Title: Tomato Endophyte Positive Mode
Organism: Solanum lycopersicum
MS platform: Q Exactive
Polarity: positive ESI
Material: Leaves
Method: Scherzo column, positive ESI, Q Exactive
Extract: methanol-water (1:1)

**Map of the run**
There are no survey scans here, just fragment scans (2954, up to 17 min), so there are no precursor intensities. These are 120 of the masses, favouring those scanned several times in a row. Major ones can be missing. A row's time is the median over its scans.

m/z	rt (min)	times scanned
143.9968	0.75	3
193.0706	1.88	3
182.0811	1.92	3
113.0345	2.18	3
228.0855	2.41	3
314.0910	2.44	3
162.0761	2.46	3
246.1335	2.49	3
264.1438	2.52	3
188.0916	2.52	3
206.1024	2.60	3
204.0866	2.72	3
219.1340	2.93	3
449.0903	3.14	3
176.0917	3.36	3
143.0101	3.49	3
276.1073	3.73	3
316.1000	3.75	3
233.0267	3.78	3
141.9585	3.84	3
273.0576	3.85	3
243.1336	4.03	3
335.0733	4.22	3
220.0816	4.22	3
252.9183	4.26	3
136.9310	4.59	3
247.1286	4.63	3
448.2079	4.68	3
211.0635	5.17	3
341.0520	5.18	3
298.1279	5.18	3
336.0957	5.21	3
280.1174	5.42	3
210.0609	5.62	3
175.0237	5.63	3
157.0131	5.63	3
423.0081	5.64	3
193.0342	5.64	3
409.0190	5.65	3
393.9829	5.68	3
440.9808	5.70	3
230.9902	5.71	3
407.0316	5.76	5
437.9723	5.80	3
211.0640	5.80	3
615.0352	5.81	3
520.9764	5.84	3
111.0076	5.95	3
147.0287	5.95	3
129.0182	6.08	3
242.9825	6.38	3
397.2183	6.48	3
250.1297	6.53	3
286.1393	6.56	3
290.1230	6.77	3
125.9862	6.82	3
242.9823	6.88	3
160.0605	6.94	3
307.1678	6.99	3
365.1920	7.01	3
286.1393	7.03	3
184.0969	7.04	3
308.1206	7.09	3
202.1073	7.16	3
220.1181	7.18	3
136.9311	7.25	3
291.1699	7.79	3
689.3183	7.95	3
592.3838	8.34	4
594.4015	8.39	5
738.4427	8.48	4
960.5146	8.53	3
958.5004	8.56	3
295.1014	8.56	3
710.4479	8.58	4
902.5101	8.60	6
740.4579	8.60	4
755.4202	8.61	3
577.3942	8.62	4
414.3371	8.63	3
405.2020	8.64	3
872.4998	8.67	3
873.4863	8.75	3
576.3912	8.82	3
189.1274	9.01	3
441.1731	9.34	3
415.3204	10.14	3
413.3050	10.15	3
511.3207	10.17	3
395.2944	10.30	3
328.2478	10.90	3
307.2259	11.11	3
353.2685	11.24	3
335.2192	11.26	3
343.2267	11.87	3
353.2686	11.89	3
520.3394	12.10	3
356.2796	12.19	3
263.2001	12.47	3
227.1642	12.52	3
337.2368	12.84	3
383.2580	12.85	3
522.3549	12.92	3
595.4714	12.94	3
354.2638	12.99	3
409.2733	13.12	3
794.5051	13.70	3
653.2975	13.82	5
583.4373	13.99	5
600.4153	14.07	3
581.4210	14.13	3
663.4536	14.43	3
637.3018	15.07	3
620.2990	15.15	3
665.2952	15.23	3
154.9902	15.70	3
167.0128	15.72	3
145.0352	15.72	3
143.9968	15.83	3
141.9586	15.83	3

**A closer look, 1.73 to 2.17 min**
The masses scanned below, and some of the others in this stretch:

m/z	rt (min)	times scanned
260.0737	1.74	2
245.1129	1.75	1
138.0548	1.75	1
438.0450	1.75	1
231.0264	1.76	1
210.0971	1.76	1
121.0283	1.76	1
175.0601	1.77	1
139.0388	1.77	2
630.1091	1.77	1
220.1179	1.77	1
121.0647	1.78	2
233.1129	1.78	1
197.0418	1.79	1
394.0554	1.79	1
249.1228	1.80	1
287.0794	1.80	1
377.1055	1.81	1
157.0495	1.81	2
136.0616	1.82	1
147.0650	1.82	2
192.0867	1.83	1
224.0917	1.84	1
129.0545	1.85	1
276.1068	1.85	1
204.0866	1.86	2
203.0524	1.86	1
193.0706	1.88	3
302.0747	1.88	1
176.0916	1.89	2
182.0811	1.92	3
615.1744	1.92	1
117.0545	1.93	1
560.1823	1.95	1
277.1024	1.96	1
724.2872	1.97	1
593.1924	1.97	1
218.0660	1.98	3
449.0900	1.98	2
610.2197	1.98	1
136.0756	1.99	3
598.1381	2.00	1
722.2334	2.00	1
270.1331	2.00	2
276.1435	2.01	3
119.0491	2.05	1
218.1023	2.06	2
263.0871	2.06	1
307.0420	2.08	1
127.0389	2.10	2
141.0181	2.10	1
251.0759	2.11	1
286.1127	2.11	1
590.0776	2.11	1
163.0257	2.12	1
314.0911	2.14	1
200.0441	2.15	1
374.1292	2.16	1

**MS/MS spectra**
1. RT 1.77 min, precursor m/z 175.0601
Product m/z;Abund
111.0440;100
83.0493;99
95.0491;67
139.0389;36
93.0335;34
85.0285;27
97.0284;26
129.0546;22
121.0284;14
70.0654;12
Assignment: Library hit: Quinic acid; C7H12O6; [M+H-H2O]+; O=C(O)C1(O)CC(O)C(O)C(O)C1. Belongs to Organooxygen compounds.
Peak formulas, by exact mass: 139.0389 C7H7O3+ (loss of 2 H2O) | 129.0546 C6H9O3+ (loss of CH2O2) | 121.0284 C7H5O2+ (loss of 3 H2O) | 111.0440 C6H7O2+ (loss of CH2O2 + H2O) | 97.0284 C5H5O2+ (loss of C2H6O3) | 95.0491 C6H7O+ (loss of CH4O4) | 93.0335 C6H5O+ | 85.0285 C4H5O2+ (loss of C3H6O3) | 83.0493 C5H7O+ (loss of C2H4O4)

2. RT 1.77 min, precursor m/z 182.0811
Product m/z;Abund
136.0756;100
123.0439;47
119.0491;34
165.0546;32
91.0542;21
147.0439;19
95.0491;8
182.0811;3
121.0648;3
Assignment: The ion is C9H12NO3+. Class: Carboxylic acids and derivatives.
Peak formulas, by exact mass: 182.0811 precursor | 165.0546 C9H9O3+ (loss of NH3) | 147.0439 C9H7O2+ (loss of H2O + NH3) | 136.0756 C8H10NO+ (loss of CH2O2) | 123.0439 C7H7O2+ (loss of C2H5NO) | 119.0491 C8H7O+ (loss of CH5NO2) | 95.0491 C6H7O+ (loss of C3H5NO2) | 91.0542 C7H7+ (loss of C2H5NO3)

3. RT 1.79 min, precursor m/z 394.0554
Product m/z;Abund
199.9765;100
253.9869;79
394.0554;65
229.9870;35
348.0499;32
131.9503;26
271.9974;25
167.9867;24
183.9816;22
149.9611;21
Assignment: Reads as inorganic or metal-containing ion.

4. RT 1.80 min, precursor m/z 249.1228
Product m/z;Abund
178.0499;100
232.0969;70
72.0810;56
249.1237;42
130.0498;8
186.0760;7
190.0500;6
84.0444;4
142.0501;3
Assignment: Likely formula C13H16N2O3 ([M+H]+, ion C13H17N2O3+).
Peak formulas, by exact mass: 249.1237 precursor | 232.0969 C13H14NO3+ (loss of NH3) | 190.0500 C10H8NO3+ (loss of C3H9N) | 178.0499 C9H8NO3+ (loss of C4H9N) | 130.0498 C5H8NO3+ | 72.0810 C4H10N+

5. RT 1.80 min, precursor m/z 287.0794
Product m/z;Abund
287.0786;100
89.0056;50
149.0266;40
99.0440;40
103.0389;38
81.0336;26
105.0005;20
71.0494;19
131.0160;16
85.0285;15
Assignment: Comes out with scan 4, and together they fit one molecule, C13H16N2O3, as [M+H]+ there and [M+K]+ here. From this scan alone: Likely formula C9H18O8S ([M+H]+, ion C9H19O8S+).
Chance of each structure for C9H18O8S [M+H]+: 13% O=C(O)C(O)CCS(=O)CC(O)C(O)C(O)CO (in silico) | 87% other
Peak formulas, by exact mass: 287.0786 precursor | 149.0266 C5H9O3S+ | 131.0160 C5H7O2S+ | 105.0005 C3H5O2S+ | 103.0389 C4H7O3+ | 99.0440 C5H7O2+ | 89.0056 C3H5OS+ | 85.0285 C4H5O2+ | 81.0336 C5H5O+ | 71.0494 C4H7O+

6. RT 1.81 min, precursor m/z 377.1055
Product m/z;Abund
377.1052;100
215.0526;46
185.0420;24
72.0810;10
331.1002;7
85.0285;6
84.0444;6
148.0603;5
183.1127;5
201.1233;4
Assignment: Neutral losses: CH2O2 to 331.1002, C6H10O5 to 215.0526. Fragments with one fitting formula: 85.0285 C4H5O2+, 84.0444 C4H6NO+, 72.0810 C4H10N+.

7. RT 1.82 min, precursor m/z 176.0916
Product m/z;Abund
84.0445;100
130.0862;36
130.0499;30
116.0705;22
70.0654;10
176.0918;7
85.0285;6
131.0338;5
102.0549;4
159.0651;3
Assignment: [M+H]+ of C7H13NO4, probably Poly(gamma-ethyl L-glutamate), CCOC(=O)CCC(N)C(=O)O.
Chance of each structure for C7H13NO4 [M+H]+: 76% Poly(gamma-ethyl L-glutamate), CCOC(=O)CCC(N)C(=O)O | 24% other
Peak formulas, by exact mass: 176.0918 precursor | 131.0338 C5H7O4+ (loss of C2H7N) | 130.0862 C6H12NO2+ (loss of CH2O2) | 130.0499 C5H8NO3+ (loss of C2H6O) | 116.0705 C5H10NO2+ (loss of C2H4O2) | 102.0549 C4H8NO2+ (*CCC(N)C(=O)O) | 85.0285 C4H5O2+ (loss of C3H9NO2) | 84.0445 C4H6NO+ (loss of C3H8O3) | 70.0654 C4H8N+

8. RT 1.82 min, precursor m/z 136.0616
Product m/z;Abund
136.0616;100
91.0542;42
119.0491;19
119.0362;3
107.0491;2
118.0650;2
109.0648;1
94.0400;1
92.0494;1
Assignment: The ion is C5H6N5+.

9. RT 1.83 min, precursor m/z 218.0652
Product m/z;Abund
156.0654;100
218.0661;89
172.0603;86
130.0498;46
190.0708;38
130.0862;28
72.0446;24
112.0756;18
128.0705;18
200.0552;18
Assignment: The ion is C8H12NO6+.
Peak formulas, by exact mass: 218.0661 precursor | 200.0552 C8H10NO5+ (loss of H2O) | 190.0708 C7H12NO5+ (loss of CO) | 172.0603 C7H10NO4+ (loss of CH2O2) | 156.0654 C7H10NO3+ (loss of CH2O3) | 130.0862 C6H12NO2+ (loss of C2O4) | 130.0498 C5H8NO3+ (loss of C3H4O3) | 128.0705 C6H10NO2+ (loss of C2H2O4) | 112.0756 C6H10NO+ | 72.0446 C3H6NO+

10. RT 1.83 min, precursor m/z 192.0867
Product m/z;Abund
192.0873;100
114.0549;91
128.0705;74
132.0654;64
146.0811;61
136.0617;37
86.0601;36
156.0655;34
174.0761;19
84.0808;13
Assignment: Likely formula C7H13NO5 ([M+H]+, ion C7H14NO5+). Class: Carboxylic acids and derivatives.
Chance of each structure for C7H13NO5 [M+H]+: 8% CC(NC(C(=O)O)C(C)O)C(=O)O | 4% 2-(2-carboxyethylamino)-3-hydroxybutanoic acid, CC(O)C(NCCC(=O)O)C(=O)O | 4% CC(CC(=O)O)NC(CO)C(=O)O | 4% 2-(2-hydroxypropylamino)butanedioic acid, CC(O)CNC(CC(=O)O)C(=O)O | 80% other
Peak formulas, by exact mass: 192.0873 precursor | 174.0761 C7H12NO4+ (loss of H2O) | 156.0655 C7H10NO3+ (loss of 2 H2O) | 146.0811 C6H12NO3+ (loss of CH2O2) | 132.0654 C5H10NO3+ (loss of C2H4O2) | 128.0705 C6H10NO2+ (loss of CH2O2 + H2O) | 114.0549 C5H8NO2+ (loss of C2H6O3) | 86.0601 C4H8NO+ | 84.0808 C5H10N+

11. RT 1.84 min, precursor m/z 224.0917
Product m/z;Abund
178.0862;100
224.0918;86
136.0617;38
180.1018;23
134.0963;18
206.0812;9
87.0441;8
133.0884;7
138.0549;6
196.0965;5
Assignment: The ion is C11H14NO4+.
Peak formulas, by exact mass: 224.0918 precursor | 206.0812 C11H12NO3+ (loss of H2O) | 196.0965 C10H14NO3+ (loss of CO) | 180.1018 C10H14NO2+ (loss of CO2) | 178.0862 C10H12NO2+ (loss of CH2O2) | 138.0549 C7H8NO2+ (loss of C4H6O2) | 134.0963 C9H12N+ (loss of C2H2O4) | 87.0441 C4H7O2+

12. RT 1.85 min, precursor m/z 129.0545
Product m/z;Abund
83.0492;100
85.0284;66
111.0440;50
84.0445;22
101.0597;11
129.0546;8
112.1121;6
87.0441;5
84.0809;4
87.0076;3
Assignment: The ion is C6H9O3+.
Peak formulas, by exact mass: 129.0546 precursor | 111.0440 C6H7O2+ (loss of H2O) | 101.0597 C5H9O2+ (loss of CO) | 87.0441 C4H7O2+ (loss of C2H2O) | 85.0284 C4H5O2+ (loss of C2H4O) | 83.0492 C5H7O+ (loss of CH2O2)

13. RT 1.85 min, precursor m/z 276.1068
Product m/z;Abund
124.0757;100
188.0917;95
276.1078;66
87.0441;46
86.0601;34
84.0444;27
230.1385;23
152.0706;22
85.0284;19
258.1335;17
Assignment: Ranked ion formulas (unconfirmed): C11H18NO7+ 0.85. If C11H18NO7+: fragments: 188.0917 C8H14NO4+, 152.0706 C8H10NO2+, 124.0757 C7H10NO+, 87.0441 C4H7O2+, 86.0601 C4H8NO+, 85.0284 C4H5O2+, 84.0444 C4H6NO+.

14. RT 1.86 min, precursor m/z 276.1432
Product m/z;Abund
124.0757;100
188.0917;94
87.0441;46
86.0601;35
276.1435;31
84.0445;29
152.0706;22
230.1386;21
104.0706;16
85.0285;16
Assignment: The ion is C12H22NO6+.
Peak formulas, by exact mass: 276.1435 precursor | 230.1386 C11H20NO4+ (loss of CH2O2) | 188.0917 C8H14NO4+ (loss of C4H8O2) | 124.0757 C7H10NO+ | 104.0706 C4H10NO2+ | 87.0441 C4H7O2+ | 86.0601 C4H8NO+ | 85.0285 C4H5O2+ | 84.0445 C4H6NO+

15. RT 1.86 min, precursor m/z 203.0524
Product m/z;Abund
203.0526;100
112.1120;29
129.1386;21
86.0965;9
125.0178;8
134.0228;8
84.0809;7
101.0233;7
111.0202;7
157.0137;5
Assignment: Fragments with one fitting formula: 157.0137 C6H5O5+.

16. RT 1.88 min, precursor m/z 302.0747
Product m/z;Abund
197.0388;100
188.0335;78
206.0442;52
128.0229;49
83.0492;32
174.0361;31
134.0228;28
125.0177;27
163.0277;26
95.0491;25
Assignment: Fragments with one fitting formula: 95.0491 C6H7O+, 83.0492 C5H7O+.

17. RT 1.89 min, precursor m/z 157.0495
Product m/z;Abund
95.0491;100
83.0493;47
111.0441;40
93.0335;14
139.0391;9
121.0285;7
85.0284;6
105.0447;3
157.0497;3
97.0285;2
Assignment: Appears at about the same time as scan 1, and the two masses fit one molecule, C7H12O6, as [M+H-H2O]+ there and [M+H-2H2O]+ here. So this ion is probably C7H9O4+.
Peak formulas, by exact mass: 157.0497 precursor | 139.0391 C7H7O3+ (loss of H2O) | 121.0285 C7H5O2+ (loss of 2 H2O) | 111.0441 C6H7O2+ (loss of CH2O2) | 95.0491 C6H7O+ (loss of CH2O3) | 93.0335 C6H5O+ (loss of CH2O2 + H2O) | 85.0284 C4H5O2+ (loss of C3H4O2) | 83.0493 C5H7O+ (loss of C2H2O3)

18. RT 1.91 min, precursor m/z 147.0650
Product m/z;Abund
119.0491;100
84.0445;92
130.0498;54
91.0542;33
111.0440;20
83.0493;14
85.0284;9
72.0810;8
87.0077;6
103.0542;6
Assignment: The ion is C6H11O4+. Much of the strong signal is not assigned to this ion.

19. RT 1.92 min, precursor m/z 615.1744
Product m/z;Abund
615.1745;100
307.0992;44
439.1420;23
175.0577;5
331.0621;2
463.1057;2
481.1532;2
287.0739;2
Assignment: Likely formula C21H36O19 ([M+Na]+, ion C21H36NaO19+).
Peak formulas, by exact mass: 615.1745 precursor | 463.1057 C16H24NaO14+ | 439.1420 C15H28NaO13+ | 331.0621 C11H16NaO10+ | 307.0992 C10H20NaO9+ | 175.0577 C5H12NaO5+

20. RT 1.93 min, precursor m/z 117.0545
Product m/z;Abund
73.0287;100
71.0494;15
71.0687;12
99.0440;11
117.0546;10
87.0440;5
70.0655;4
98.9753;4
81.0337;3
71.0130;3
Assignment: The ion is C5H9O3+. This scan alone may not settle the call.
Peak formulas, by exact mass: 117.0546 precursor | 99.0440 C5H7O2+ (loss of H2O) | 87.0440 C4H7O2+ (loss of CH2O) | 73.0287 C3H5O2+ (loss of C2H4O) | 71.0494 C4H7O+ (loss of CH2O2)

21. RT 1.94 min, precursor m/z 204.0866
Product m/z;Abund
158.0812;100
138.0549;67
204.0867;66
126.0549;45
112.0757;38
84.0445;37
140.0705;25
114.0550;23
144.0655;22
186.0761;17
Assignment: The ion is C8H14NO5+.
Peak formulas, by exact mass: 204.0867 precursor | 186.0761 C8H12NO4+ (loss of H2O) | 158.0812 C7H12NO3+ (loss of CH2O2) | 144.0655 C6H10NO3+ (loss of C2H4O2) | 140.0705 C7H10NO2+ (loss of CH2O2 + H2O) | 138.0549 C7H8NO2+ | 126.0549 C6H8NO2+ (loss of C2H6O3) | 114.0550 C5H8NO2+ (loss of C3H6O3) | 112.0757 C6H10NO+ (loss of C2H4O4) | 84.0445 C4H6NO+

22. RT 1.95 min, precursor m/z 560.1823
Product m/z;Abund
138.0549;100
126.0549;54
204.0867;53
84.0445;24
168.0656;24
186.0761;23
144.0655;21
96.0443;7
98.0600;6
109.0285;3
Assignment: The ion is C20H34NO17+. Class: Organooxygen compounds.
Peak formulas, by exact mass: 204.0867 C8H14NO5+ | 186.0761 C8H12NO4+ | 168.0656 C8H10NO3+ | 144.0655 C6H10NO3+ | 138.0549 C7H8NO2+ | 126.0549 C6H8NO2+ | 98.0600 C5H8NO+ | 96.0443 C5H6NO+ | 84.0445 C4H6NO+

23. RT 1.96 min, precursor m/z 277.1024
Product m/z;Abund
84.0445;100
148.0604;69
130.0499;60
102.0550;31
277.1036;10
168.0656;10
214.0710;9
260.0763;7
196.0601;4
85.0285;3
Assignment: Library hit: .gamma.-Glutamyl-L-glutamic Acid; C10H16N2O7; [M+H]+; NC(CCC(=O)NC(CCC(=O)O)C(=O)O)C(=O)O.
Peak formulas, by exact mass: 277.1036 precursor | 260.0763 C10H14NO7+ (loss of NH3) | 214.0710 C9H12NO5+ (loss of CH5NO2) | 196.0601 C9H10NO4+ | 168.0656 C8H10NO3+ | 148.0604 C5H10NO4+ (*NC(CCC(=O)O)C(=O)O) | 130.0499 C5H8NO3+ (*C(=O)CCC(N)C(=O)O) | 102.0550 C4H8NO2+ (*CCC(N)C(=O)O) | 85.0285 C4H5O2+ | 84.0445 C4H6NO+

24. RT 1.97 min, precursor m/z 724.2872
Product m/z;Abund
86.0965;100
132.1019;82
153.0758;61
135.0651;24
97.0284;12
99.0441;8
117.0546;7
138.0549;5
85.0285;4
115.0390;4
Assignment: Fragments with one fitting formula: 132.1019 C6H14NO2+, 117.0546 C5H9O3+, 99.0441 C5H7O2+, 97.0284 C5H5O2+, 86.0965 C5H12N+. Possible markers: 86.0965 (leucine or isoleucine immonium).

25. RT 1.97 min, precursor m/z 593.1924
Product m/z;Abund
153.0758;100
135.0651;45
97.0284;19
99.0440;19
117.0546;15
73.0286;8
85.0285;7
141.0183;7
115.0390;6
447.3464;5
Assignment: Comes out with scan 19, and the two masses fit one molecule, C21H36O19, as [M+Na]+ there and [M+H]+ here. So this ion is probably C21H37O19+.
Peak formulas, by exact mass: 153.0758 C5H13O5+ | 141.0183 C6H5O4+ | 135.0651 C5H11O4+ | 117.0546 C5H9O3+ | 115.0390 C5H7O3+ | 99.0440 C5H7O2+ | 97.0284 C5H5O2+ | 85.0285 C4H5O2+ | 73.0286 C3H5O2+

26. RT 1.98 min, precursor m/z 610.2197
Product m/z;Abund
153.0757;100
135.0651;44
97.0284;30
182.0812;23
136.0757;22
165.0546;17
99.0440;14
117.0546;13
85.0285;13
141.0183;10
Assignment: Appears at about the same time as scan 19, and the two masses fit one molecule, C21H36O19, as [M+Na]+ there and [M+NH4]+ here. The ion is then C21H40NO19+.
Peak formulas, by exact mass: 182.0812 C9H12NO3+ | 165.0546 C9H9O3+ | 153.0757 C5H13O5+ | 141.0183 C6H5O4+ | 135.0651 C5H11O4+ | 117.0546 C5H9O3+ | 99.0440 C5H7O2+ | 97.0284 C5H5O2+ | 85.0285 C4H5O2+

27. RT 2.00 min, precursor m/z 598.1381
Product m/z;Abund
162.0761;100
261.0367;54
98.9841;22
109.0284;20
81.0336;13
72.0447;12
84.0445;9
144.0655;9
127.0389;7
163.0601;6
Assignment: The ion is C18H33NO19P+. Class: Organooxygen compounds.
Peak formulas, by exact mass: 261.0367 C6H14O9P+ | 163.0601 C6H11O5+ | 162.0761 C6H12NO4+ | 144.0655 C6H10NO3+ | 127.0389 C6H7O3+ | 109.0284 C6H5O2+ | 98.9841 H4O4P+ | 84.0445 C4H6NO+ | 81.0336 C5H5O+ | 72.0447 C3H6NO+

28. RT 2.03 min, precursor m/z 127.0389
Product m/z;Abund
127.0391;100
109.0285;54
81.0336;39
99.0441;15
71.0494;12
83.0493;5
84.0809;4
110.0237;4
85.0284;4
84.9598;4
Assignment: The ion is C6H7O3+.
Peak formulas, by exact mass: 127.0391 precursor | 109.0285 C6H5O2+ (loss of H2O) | 99.0441 C5H7O2+ (loss of CO) | 85.0284 C4H5O2+ (loss of C2H2O) | 83.0493 C5H7O+ (loss of CO2) | 81.0336 C5H5O+ (loss of CH2O2) | 71.0494 C4H7O+ (loss of C2O2)

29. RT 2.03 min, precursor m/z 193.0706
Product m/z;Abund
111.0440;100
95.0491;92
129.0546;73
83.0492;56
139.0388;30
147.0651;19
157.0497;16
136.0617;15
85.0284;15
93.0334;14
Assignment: Likely formula C7H12O6 ([M+H]+, ion C7H13O6+).
Chance of each structure for C7H12O6 [M+H]+: 23% Quinic acid, O=C(O)C1(O)CC(O)C(O)C(O)C1 | 77% other
Peak formulas, by exact mass: 157.0497 C7H9O4+ (loss of 2 H2O) | 147.0651 C6H11O4+ (loss of CH2O2) | 139.0388 C7H7O3+ (loss of 3 H2O) | 129.0546 C6H9O3+ (loss of CH2O2 + H2O) | 111.0440 C6H7O2+ | 95.0491 C6H7O+ | 93.0334 C6H5O+ | 85.0284 C4H5O2+ | 83.0492 C5H7O+

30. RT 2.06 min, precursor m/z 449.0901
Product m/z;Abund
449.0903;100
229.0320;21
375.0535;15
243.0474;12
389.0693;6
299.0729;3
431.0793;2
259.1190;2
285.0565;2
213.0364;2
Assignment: Tentative composition C15H22NaO14+.
Peak formulas, by exact mass: 449.0903 precursor | 431.0793 C15H20NaO13+ (loss of H2O) | 389.0693 C13H18NaO12+ (loss of C2H4O2) | 375.0535 C12H16NaO12+ (loss of C3H6O2) | 299.0729 C11H16NaO8+ | 243.0474 C8H12NaO7+ | 229.0320 C7H10NaO7+ | 213.0364 C7H10NaO6+

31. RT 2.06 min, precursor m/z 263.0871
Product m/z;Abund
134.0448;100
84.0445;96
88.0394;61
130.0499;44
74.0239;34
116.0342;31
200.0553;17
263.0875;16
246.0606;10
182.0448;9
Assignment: [M+H]+ of C9H14N2O7; best candidate, uncertain: Glutamylaspartate, NC(CCC(=O)NC(CC(=O)O)C(=O)O)C(=O)O. Class: Carboxylic acids and derivatives.
Chance of each structure for C9H14N2O7 [M+H]+: 67% Glutamylaspartate, NC(CCC(=O)NC(CC(=O)O)C(=O)O)C(=O)O | 33% other
Peak formulas, by exact mass: 263.0875 precursor | 246.0606 C9H12NO7+ (loss of NH3) | 200.0553 C8H10NO5+ (loss of CH5NO2) | 182.0448 C8H8NO4+ | 134.0448 C4H8NO4+ | 130.0499 C5H8NO3+ | 116.0342 C4H6NO3+ | 88.0394 C3H6NO2+ | 84.0445 C4H6NO+ | 74.0239 C2H4NO2+

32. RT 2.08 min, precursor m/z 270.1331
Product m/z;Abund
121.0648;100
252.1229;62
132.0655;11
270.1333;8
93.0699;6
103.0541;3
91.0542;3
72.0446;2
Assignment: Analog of 3-hydroxypentanoyl tyramine (CCC(O)CC(=O)NCCc1ccc(O)cc1); mass difference +31.9898, +O2. Ion C13H20NO5+, neutral C13H19NO5. Reads as two more oxygens. The scaffold is a hypothesis.
Peak formulas, by exact mass: 270.1333 precursor | 252.1229 C13H18NO4+ (loss of H2O) | 132.0655 C5H10NO3+ | 121.0648 C8H9O+ | 103.0541 C8H7+ | 93.0699 C7H9+ | 91.0542 C7H7+

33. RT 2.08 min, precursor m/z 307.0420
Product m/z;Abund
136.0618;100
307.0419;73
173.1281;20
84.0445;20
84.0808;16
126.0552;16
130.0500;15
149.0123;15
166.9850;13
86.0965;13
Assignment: Fragments with one fitting formula: 130.0500 C5H8NO3+, 86.0965 C5H12N+, 84.0808 C5H10N+, 84.0445 C4H6NO+. Possible markers: 84.0808 (lysine or pipecolate immonium), 84.0445 (glutamate or glutamine fragment).

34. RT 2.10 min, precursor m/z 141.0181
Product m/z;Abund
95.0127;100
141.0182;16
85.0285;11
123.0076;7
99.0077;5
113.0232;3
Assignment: The ion is C6H5O4+.
Peak formulas, by exact mass: 141.0182 precursor | 99.0077 C4H3O3+ (loss of C2H2O) | 95.0127 C5H3O2+ (loss of CH2O2) | 85.0285 C4H5O2+ (loss of C2O2)

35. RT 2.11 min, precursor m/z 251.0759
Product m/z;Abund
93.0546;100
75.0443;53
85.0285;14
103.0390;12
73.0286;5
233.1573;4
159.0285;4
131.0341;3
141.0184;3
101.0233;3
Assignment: Tentative composition C9H15O8+.
Chance of each structure for C9H14O8 [M+H]+: 19% O=C1OC(C(O)CO)C(OCC(O)CO)=C1O | 12% O=C1OC(C(O)CO)C(O)=C1OCC(O)CO | 5% O=C1OC(C(CO)OCC(O)CO)C(O)=C1O | 64% other
Peak formulas, by exact mass: 103.0390 C4H7O3+ | 93.0546 C3H9O3+ | 85.0285 C4H5O2+ | 75.0443 C3H7O2+ | 73.0286 C3H5O2+

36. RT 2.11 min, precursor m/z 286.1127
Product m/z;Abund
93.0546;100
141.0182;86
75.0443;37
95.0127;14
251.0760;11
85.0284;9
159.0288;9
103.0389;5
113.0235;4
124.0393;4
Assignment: Likely formula C9H16O9 ([M+NH4]+, ion C9H20NO9+).
Peak formulas, by exact mass: 251.0760 C9H15O8+ (loss of H2O + NH3) | 159.0288 C6H7O5+ | 141.0182 C6H5O4+ | 113.0235 C5H5O3+ | 103.0389 C4H7O3+ | 95.0127 C5H3O2+ | 93.0546 C3H9O3+ | 85.0284 C4H5O2+ | 75.0443 C3H7O2+

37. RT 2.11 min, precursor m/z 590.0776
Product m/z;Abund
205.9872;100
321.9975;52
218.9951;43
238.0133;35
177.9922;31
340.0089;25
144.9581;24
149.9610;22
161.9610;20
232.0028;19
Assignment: Not annotated.

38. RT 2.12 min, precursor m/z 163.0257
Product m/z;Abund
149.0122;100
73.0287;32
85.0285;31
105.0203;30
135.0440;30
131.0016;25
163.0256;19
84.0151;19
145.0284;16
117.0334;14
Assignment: Fragments with one fitting formula: 85.0285 C4H5O2+, 73.0287 C3H5O2+.

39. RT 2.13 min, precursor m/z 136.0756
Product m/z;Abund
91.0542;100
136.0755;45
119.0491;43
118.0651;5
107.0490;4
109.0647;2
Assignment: The ion is C8H10NO+. Possibly formed in the source.
Peak formulas, by exact mass: 136.0755 precursor | 119.0491 C8H7O+ (loss of NH3) | 118.0651 C8H8N+ (loss of H2O) | 91.0542 C7H7+ (loss of CH3NO)

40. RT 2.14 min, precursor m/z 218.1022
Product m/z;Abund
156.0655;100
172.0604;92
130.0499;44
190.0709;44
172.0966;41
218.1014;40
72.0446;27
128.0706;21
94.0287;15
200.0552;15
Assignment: Likely formula C9H15NO5 ([M+H]+, ion C9H16NO5+). Class: Carboxylic acids and derivatives.
Chance of each structure for C9H15NO5 [M+H]+: 9% CC(O)C(C(=O)O)N1CCCC1C(=O)O (in silico) | 4% O=C(O)C(O)CCN1CCCC1C(=O)O (in silico) | 87% other
Peak formulas, by exact mass: 218.1014 precursor | 190.0709 C7H12NO5+ (loss of C2H4) | 172.0966 C8H14NO3+ (loss of CH2O2) | 172.0604 C7H10NO4+ (loss of C2H6O) | 156.0655 C7H10NO3+ (loss of C2H6O2) | 130.0499 C5H8NO3+ (loss of C4H8O2) | 128.0706 C6H10NO2+ (loss of C3H6O3) | 94.0287 C5H4NO+ | 72.0446 C3H6NO+

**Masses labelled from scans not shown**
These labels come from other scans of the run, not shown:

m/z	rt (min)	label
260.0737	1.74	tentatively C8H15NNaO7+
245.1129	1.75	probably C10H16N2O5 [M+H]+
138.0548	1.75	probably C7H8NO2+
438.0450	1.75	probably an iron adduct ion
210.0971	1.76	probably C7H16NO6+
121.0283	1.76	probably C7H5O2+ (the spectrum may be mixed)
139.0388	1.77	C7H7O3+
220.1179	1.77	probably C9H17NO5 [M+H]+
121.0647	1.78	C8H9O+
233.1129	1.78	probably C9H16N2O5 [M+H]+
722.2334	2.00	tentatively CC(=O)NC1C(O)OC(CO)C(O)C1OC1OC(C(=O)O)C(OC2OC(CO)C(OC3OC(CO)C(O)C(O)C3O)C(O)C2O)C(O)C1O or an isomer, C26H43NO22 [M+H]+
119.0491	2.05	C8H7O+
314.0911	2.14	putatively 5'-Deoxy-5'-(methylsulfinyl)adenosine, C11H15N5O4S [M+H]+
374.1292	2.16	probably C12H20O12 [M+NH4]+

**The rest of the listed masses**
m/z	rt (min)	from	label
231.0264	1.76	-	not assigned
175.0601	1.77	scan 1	putatively Quinic acid, C7H12O6 [M+H-H2O]+
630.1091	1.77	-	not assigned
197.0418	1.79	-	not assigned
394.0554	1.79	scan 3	probably an inorganic or metal-containing ion
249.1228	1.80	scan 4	probably C13H16N2O3 [M+H]+
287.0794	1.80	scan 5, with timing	probably C9H18O8S [M+H]+, though it may just be [M+K]+ of the molecule that gives 249.1228 (C13H16N2O3)
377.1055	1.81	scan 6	not assigned
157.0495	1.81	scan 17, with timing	probably [M+H-2H2O]+ of the molecule that gives 175.0601 (putatively Quinic acid)
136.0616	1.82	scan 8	probably C5H6N5+
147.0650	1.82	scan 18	probably C6H11O4+ (the spectrum may be mixed)
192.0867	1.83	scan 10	probably C7H13NO5 [M+H]+
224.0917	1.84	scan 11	C11H14NO4+
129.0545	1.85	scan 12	C6H9O3+
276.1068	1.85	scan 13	not assigned
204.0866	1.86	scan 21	C8H14NO5+
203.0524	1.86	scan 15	not assigned
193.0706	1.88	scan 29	probably C7H12O6 [M+H]+
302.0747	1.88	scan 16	not assigned
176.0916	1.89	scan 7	likely Poly(gamma-ethyl L-glutamate), C7H13NO4 [M+H]+
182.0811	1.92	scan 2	C9H12NO3+
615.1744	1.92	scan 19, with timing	probably [M+Na]+ of the molecule that gives 593.1924 (C21H36O19)
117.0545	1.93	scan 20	probably C5H9O3+
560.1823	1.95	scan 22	C20H34NO17+
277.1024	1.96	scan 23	putatively .gamma.-Glutamyl-L-glutamic Acid, C10H16N2O7 [M+H]+
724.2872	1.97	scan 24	not assigned
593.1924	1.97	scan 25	probably C21H36O19 [M+H]+
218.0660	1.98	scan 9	C8H12NO6+
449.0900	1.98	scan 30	tentatively C15H22NaO14+
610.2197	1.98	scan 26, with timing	probably [M+NH4]+ of the molecule that gives 593.1924 (C21H36O19)
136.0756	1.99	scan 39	C8H10NO+
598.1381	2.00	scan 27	C18H33NO19P+
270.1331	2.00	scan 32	C13H20NO5+
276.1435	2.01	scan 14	C12H22NO6+
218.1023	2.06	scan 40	probably C9H15NO5 [M+H]+
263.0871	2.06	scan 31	tentatively Glutamylaspartate, C9H14N2O7 [M+H]+
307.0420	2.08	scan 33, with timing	probably [M+K]+ of the molecule that gives 286.1127 (C9H16O9)
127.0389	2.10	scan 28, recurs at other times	C6H7O3+ (perhaps background, or a peak's tail)
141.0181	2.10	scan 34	C6H5O4+
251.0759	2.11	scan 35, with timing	probably [M+H-H2O]+ of the molecule that gives 286.1127 (C9H16O9)
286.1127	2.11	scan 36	probably C9H16O9 [M+NH4]+
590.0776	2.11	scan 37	not assigned
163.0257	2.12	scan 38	not assigned
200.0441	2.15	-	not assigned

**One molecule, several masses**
- At 1.77 min, 2 masses probably come from one molecule, putatively Quinic acid (C7H12O6): 175.0601 [M+H-H2O]+ and 157.0495 [M+H-2H2O]+.
- At 1.97 min, 3 masses probably come from one molecule, C21H36O19: 593.1924 [M+H]+, 615.1744 [M+Na]+ and 610.2197 [M+NH4]+.
- At 2.11 min, 3 masses probably come from one molecule, C9H16O9: 286.1127 [M+NH4]+, 307.0420 [M+K]+ and 251.0759 [M+H-H2O]+.